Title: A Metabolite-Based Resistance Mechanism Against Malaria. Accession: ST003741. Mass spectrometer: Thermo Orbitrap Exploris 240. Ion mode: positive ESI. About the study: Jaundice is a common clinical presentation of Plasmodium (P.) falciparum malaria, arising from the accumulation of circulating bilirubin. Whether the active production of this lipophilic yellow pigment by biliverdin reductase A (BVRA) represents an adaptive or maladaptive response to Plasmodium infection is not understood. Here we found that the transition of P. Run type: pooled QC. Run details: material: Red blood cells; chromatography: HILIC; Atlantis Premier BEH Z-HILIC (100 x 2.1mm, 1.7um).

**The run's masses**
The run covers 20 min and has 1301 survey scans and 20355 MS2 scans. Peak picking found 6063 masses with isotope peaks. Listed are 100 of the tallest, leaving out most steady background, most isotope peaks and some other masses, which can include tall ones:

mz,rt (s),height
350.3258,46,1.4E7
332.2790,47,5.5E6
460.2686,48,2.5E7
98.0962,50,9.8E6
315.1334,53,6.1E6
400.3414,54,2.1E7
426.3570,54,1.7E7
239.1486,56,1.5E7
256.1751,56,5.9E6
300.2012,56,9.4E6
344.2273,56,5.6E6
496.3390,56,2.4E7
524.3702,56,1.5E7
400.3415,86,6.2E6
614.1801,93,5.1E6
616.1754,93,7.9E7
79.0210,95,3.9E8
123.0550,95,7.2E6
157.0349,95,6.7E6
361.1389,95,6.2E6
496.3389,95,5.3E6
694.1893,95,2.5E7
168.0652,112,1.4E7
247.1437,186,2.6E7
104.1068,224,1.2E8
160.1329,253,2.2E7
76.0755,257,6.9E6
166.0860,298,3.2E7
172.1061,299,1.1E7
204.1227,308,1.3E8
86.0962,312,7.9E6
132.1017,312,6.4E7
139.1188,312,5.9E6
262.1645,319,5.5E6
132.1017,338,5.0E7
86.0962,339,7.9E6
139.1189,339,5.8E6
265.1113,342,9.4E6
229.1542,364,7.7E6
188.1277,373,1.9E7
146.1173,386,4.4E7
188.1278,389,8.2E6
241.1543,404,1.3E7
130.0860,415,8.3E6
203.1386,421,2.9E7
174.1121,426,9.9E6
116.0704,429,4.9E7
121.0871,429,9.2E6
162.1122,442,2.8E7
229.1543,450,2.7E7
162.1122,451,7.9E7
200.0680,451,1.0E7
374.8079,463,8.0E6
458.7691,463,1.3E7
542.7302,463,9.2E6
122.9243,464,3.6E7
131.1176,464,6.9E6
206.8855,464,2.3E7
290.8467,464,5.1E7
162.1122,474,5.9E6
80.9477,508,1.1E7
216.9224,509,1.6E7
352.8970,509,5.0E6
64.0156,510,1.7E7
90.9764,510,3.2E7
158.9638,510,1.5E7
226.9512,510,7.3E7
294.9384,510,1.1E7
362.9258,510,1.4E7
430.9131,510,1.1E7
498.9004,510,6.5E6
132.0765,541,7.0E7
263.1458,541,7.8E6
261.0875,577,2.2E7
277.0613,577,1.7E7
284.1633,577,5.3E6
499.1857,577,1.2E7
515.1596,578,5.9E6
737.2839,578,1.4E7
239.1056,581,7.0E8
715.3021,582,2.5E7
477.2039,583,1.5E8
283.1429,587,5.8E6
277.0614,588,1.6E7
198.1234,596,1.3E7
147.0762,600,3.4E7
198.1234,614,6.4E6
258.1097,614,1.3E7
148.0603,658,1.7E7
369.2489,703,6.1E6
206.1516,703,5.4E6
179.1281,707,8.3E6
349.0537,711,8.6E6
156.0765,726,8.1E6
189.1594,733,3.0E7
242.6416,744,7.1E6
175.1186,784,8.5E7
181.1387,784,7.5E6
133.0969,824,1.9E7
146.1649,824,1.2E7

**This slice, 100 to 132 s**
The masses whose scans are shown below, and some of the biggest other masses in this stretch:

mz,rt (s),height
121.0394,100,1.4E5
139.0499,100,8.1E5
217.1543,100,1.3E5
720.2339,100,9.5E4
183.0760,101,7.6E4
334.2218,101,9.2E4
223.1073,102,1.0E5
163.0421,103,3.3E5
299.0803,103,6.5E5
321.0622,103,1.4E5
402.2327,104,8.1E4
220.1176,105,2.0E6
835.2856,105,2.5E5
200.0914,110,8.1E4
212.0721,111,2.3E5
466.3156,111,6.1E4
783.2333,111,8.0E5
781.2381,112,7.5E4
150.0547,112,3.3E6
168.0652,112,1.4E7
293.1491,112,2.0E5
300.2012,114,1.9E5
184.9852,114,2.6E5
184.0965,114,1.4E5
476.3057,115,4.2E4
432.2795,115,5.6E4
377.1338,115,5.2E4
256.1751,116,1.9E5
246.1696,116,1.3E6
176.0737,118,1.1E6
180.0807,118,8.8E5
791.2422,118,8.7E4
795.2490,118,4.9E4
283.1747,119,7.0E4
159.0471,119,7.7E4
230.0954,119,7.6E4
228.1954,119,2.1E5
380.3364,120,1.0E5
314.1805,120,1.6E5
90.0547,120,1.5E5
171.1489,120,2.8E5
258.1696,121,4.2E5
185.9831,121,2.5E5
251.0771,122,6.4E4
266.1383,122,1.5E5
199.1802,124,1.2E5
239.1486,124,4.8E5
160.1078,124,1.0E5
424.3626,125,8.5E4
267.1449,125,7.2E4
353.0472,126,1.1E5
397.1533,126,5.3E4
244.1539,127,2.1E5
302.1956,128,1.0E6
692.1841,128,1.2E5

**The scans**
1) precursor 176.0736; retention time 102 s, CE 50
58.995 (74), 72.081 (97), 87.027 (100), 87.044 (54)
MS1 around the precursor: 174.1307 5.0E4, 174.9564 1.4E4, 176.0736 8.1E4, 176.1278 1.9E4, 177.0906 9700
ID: Fragment formulas: 87.044 C4H7O2+, 87.027 C4H7S+, 72.081 C4H10N+, 58.995 C2H3S+. C7H14NO2S+; most likely C7H13NO2S as [M+H]+. No structure assigned. Likely class: Carboxylic acids and derivatives.
Chance of each structure for C7H13NO2S [M+H]+:
  2,5,5-trimethylthiazolidine-4-carboxylic acid, CC1NC(C(=O)O)C(C)(C)S1: 0.06
  5,6-dimethylthiomorpholine-3-carboxylic acid, CC1NC(C(=O)O)CSC1C: 0.05
  2-propyl-1,3-thiazolidine-4-carboxylic acid, CCCC1NC(C(=O)O)CS1: 0.05
  not listed: 0.84

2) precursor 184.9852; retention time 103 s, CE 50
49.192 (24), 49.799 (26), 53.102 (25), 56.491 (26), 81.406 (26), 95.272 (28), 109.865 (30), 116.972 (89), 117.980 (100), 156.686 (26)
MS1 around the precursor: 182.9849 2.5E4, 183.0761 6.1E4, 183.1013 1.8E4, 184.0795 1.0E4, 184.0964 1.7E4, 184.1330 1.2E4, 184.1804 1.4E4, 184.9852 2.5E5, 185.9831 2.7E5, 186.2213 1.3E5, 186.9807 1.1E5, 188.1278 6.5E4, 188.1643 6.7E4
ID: Reads as inorganic or metal-containing ion. This scan alone may not settle the call.

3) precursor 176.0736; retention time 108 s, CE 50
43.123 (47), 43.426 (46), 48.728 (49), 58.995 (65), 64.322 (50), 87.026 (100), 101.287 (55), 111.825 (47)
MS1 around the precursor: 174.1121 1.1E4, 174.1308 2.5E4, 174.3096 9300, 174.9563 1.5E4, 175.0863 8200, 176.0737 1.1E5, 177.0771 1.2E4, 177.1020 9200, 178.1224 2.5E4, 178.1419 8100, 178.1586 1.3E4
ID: Composition C7H14NO2S+; not identified further. Some main peaks are unassigned, so the spectrum may be mixed.

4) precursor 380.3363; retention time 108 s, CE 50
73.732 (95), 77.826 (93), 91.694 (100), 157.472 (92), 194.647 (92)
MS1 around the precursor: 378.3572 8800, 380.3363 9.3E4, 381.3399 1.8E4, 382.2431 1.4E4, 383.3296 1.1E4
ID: Best ion formula, uncertain: C20H46NO5+. This scan alone may not settle the call. Some main peaks are unassigned, so the spectrum may be mixed.

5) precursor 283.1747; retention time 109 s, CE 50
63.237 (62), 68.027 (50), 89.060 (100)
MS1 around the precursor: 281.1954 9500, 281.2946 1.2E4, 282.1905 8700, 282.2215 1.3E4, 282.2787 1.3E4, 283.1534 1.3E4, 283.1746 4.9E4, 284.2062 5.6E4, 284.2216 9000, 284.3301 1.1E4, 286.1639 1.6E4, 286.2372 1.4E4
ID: [M+H]+ of C12H26O7, probably Hexaethylene glycol, OCCOCCOCCOCCOCCOCCO. Likely class: Organooxygen compounds. This scan alone may not settle the call.
Chance of each structure for C12H26O7 [M+H]+:
  Hexaethylene glycol, OCCOCCOCCOCCOCCOCCO: 0.71
  not listed: 0.29

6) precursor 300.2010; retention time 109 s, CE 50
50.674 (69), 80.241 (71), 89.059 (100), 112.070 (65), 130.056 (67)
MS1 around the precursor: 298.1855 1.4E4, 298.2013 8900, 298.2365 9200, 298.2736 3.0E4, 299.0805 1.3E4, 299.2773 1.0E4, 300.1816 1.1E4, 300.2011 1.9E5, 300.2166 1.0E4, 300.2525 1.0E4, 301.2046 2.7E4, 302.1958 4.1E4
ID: Composition C12H30NO7+; not identified further. Another ion of the same compound would help confirm this. Some main peaks are unassigned, so the spectrum may be mixed.

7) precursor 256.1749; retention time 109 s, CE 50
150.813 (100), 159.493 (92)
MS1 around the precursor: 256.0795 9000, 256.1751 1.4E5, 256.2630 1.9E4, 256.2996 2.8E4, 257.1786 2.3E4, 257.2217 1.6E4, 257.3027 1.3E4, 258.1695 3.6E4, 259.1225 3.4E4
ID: Composition C10H26NO6+; not identified further. Another ion of the same compound would help confirm this. Some main peaks are unassigned, so the spectrum may be mixed.

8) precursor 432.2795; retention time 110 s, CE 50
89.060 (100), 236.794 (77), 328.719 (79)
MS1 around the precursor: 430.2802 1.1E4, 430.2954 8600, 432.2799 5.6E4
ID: Best ion formula, uncertain: C18H42NO10+. This scan alone may not settle the call. Some main peaks are unassigned, so the spectrum may be mixed.

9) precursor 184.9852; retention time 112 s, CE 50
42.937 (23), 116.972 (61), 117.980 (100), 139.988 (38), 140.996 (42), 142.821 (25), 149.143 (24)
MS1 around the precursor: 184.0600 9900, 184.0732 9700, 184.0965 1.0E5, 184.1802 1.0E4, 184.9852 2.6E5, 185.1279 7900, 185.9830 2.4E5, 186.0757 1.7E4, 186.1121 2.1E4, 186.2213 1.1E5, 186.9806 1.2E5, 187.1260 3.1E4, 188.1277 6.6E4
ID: Reads as inorganic or metal-containing ion.

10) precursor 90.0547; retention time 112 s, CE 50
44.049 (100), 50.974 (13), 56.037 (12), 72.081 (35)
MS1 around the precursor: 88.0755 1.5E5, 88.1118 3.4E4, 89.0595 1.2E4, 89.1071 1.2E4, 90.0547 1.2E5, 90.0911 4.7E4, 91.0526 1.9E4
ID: C3H8NO2+; most likely C3H7NO2 as [M+H]+. No structure assigned.
Chance of each structure for C3H7NO2 [M+H]+:
  Sarcosine, CNCC(=O)O: 0.17
  beta-Alanine, NCCC(=O)O: 0.03
  not listed: 0.80

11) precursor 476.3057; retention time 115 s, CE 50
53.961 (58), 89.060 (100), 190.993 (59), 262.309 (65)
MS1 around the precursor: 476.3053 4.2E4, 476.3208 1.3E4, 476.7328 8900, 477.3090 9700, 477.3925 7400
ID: Tentatively decaethylene glycol, OCCOCCOCCOCCOCCOCCOCCOCCOCCOCCO (C20H42O11, [M+NH4]+).

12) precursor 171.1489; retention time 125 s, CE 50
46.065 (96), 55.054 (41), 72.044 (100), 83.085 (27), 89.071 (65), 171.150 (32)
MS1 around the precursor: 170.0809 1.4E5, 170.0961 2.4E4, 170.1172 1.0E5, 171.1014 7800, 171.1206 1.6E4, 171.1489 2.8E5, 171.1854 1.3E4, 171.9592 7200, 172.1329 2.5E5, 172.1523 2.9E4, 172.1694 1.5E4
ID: 3-Cyclohexyl-1,1-dimethylurea, CN(C)C(=O)NC1CCCCC1; C9H18N2O, [M+H]+. No standard was run. Likely class: Organic carbonic acids and derivatives.
Chance of each structure for C9H18N2O [M+H]+:
  3-Cyclohexyl-1,1-dimethylurea, CN(C)C(=O)NC1CCCCC1: 0.92
  not listed: 0.08

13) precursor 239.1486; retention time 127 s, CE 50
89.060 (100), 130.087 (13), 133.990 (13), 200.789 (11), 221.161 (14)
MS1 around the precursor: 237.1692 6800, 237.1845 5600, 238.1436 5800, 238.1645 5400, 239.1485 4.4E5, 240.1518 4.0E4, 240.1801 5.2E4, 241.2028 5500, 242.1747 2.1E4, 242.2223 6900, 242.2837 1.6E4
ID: C10H23O6+; most likely C10H22O6 as [M+H]+. No structure assigned.
Chance of each structure for C10H22O6 [M+H]+:
  pentaethylene glycol, OCCOCCOCCOCCOCCO: 0.48
  not listed: 0.52

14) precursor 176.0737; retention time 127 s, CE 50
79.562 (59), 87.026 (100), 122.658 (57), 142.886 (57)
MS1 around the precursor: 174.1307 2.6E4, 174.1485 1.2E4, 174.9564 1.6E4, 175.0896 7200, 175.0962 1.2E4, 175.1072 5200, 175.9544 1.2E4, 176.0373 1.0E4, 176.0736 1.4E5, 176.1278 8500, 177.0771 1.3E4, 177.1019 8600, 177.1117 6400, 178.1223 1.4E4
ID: Composition C7H14NO2S+; not identified further. This scan alone may not settle the call. Some main peaks are unassigned, so the spectrum may be mixed.

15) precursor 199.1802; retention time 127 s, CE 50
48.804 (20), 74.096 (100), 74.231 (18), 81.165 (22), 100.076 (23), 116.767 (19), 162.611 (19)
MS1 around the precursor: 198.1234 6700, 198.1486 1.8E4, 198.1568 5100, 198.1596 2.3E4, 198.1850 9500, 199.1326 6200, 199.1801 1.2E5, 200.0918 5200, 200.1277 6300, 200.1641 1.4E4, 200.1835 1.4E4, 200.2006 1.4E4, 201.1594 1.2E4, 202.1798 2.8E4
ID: Fragments: 100.076 C5H10NO+, 74.096 C4H12N+. C11H23N2O+; most likely C11H22N2O as [M+H]+. No structure assigned. Likely class: Organic carbonic acids and derivatives.
Chance of each structure for C11H22N2O [M+H]+:
  3-cyclohexyl-1,1-diethylurea, CCN(CC)C(=O)NC1CCCCC1: 0.22
  not listed: 0.78

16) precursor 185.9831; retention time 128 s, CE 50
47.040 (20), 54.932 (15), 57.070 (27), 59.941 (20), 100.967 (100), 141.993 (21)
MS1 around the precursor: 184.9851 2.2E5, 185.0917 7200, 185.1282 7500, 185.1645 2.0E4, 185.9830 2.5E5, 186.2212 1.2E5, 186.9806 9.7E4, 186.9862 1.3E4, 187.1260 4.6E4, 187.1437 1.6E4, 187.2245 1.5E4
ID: Reads as inorganic or metal-containing ion.

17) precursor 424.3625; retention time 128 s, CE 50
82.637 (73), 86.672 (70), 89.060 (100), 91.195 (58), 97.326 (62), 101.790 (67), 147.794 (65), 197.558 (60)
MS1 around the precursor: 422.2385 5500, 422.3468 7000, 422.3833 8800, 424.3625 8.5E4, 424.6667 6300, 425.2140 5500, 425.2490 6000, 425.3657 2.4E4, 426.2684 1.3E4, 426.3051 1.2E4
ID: Best ion formula, uncertain: C22H50NO6+. This scan alone may not settle the call. Some main peaks are unassigned, so the spectrum may be mixed.

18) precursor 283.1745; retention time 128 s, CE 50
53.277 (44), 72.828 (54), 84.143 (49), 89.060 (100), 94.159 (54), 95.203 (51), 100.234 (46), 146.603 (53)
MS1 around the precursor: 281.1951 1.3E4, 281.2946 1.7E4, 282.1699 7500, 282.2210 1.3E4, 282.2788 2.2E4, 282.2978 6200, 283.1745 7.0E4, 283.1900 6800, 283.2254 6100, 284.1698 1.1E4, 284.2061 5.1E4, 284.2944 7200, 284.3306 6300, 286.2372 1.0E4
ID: Composition C12H27O7+; not identified further. This scan alone may not settle the call. Some main peaks are unassigned, so the spectrum may be mixed.

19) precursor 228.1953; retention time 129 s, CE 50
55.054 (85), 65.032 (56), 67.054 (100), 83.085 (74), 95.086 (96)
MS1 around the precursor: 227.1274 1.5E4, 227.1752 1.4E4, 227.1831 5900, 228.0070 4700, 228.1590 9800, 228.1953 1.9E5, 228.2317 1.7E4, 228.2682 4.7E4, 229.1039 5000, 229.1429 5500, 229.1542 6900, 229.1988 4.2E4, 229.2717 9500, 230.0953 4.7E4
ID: Composition C13H26NO2+; not identified further.

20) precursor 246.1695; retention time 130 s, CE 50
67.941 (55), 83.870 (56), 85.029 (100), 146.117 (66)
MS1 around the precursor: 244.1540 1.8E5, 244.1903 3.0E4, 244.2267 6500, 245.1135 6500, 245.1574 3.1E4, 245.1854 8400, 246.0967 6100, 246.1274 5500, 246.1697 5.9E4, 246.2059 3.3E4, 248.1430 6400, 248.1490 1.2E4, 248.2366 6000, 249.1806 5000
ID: Composition C12H24NO4+; not identified further.

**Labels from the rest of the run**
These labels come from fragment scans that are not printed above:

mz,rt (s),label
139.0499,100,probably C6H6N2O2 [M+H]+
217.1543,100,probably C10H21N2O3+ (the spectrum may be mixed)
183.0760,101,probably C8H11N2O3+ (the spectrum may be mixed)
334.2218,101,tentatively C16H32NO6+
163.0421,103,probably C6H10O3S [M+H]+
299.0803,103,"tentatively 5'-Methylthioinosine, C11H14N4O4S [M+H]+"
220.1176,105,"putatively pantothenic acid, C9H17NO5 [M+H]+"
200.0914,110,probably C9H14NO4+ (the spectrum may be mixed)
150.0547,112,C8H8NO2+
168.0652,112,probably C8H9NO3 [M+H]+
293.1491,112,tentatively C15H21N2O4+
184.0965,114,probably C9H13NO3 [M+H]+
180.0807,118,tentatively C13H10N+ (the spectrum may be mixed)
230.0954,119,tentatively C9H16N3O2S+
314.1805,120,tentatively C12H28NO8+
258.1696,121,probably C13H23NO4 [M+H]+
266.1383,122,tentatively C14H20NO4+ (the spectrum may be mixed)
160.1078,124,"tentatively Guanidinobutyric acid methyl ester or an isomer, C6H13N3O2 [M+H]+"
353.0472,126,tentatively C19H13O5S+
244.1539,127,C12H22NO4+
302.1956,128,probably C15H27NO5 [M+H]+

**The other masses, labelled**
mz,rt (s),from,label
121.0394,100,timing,probably [M+H-H2O]+ of the molecule that gives 139.0499 (C6H6N2O2)
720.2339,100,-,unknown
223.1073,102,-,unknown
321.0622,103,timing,probably [M+Na]+ of the molecule that gives 299.0803 (tentatively 5'-Methylthioinosine)
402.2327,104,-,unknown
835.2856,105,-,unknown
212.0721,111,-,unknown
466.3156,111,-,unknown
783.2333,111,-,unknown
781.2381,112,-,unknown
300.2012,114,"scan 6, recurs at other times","probably C12H30NO7+ (the spectrum may be mixed) (perhaps background, or a peak's tail)"
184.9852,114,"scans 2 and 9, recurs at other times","probably an inorganic or metal-containing ion (perhaps background, or a peak's tail)"
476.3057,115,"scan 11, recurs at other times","tentatively decaethylene glycol, C20H42O11 [M+NH4]+, usually a lab contaminant (perhaps background, or a peak's tail)"
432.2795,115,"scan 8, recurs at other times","tentatively C18H42NO10+ (the spectrum may be mixed) (perhaps background, or a peak's tail)"
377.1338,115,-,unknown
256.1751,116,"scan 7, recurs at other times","probably C10H26NO6+ (the spectrum may be mixed) (perhaps background, or a peak's tail)"
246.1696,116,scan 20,C12H24NO4+
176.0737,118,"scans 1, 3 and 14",probably C7H13NO2S [M+H]+
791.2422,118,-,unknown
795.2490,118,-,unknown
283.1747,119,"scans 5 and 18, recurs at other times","likely Hexaethylene glycol, C12H26O7 [M+H]+, usually a lab contaminant (perhaps background, or a peak's tail)"
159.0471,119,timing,probably [M+H-NH3]+ of the molecule that gives 176.0737 (C7H13NO2S)
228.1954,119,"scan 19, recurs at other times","C13H26NO2+ (perhaps background, or a peak's tail)"
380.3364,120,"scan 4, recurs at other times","tentatively C20H46NO5+ (the spectrum may be mixed) (perhaps background, or a peak's tail)"
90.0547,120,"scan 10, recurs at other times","probably C3H7NO2 [M+H]+ (perhaps background, or a peak's tail)"
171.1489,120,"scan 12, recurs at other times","3-Cyclohexyl-1,1-dimethylurea, C9H18N2O [M+H]+ (perhaps background, or a peak's tail)"
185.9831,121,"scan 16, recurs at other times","probably an inorganic or metal-containing ion (perhaps background, or a peak's tail)"
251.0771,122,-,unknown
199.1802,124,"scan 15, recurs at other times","probably C11H22N2O [M+H]+ (perhaps background, or a peak's tail)"
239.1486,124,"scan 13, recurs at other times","probably C10H22O6 [M+H]+ (perhaps background, or a peak's tail)"
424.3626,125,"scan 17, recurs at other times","tentatively C22H50NO6+ (the spectrum may be mixed) (perhaps background, or a peak's tail)"
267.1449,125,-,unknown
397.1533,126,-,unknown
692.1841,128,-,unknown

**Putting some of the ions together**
- At 100 s, 2 masses probably come from one molecule, C6H6N2O2: 139.0499 [M+H]+ and 121.0394 [M+H-H2O]+.
- At 103 s, 2 masses probably come from one molecule, tentatively 5'-Methylthioinosine (C11H14N4O4S): 299.0803 [M+H]+ and 321.0622 [M+Na]+.
- At 118 s, 2 masses probably come from one molecule, C7H13NO2S: 176.0737 [M+H]+ and 159.0471 [M+H-NH3]+.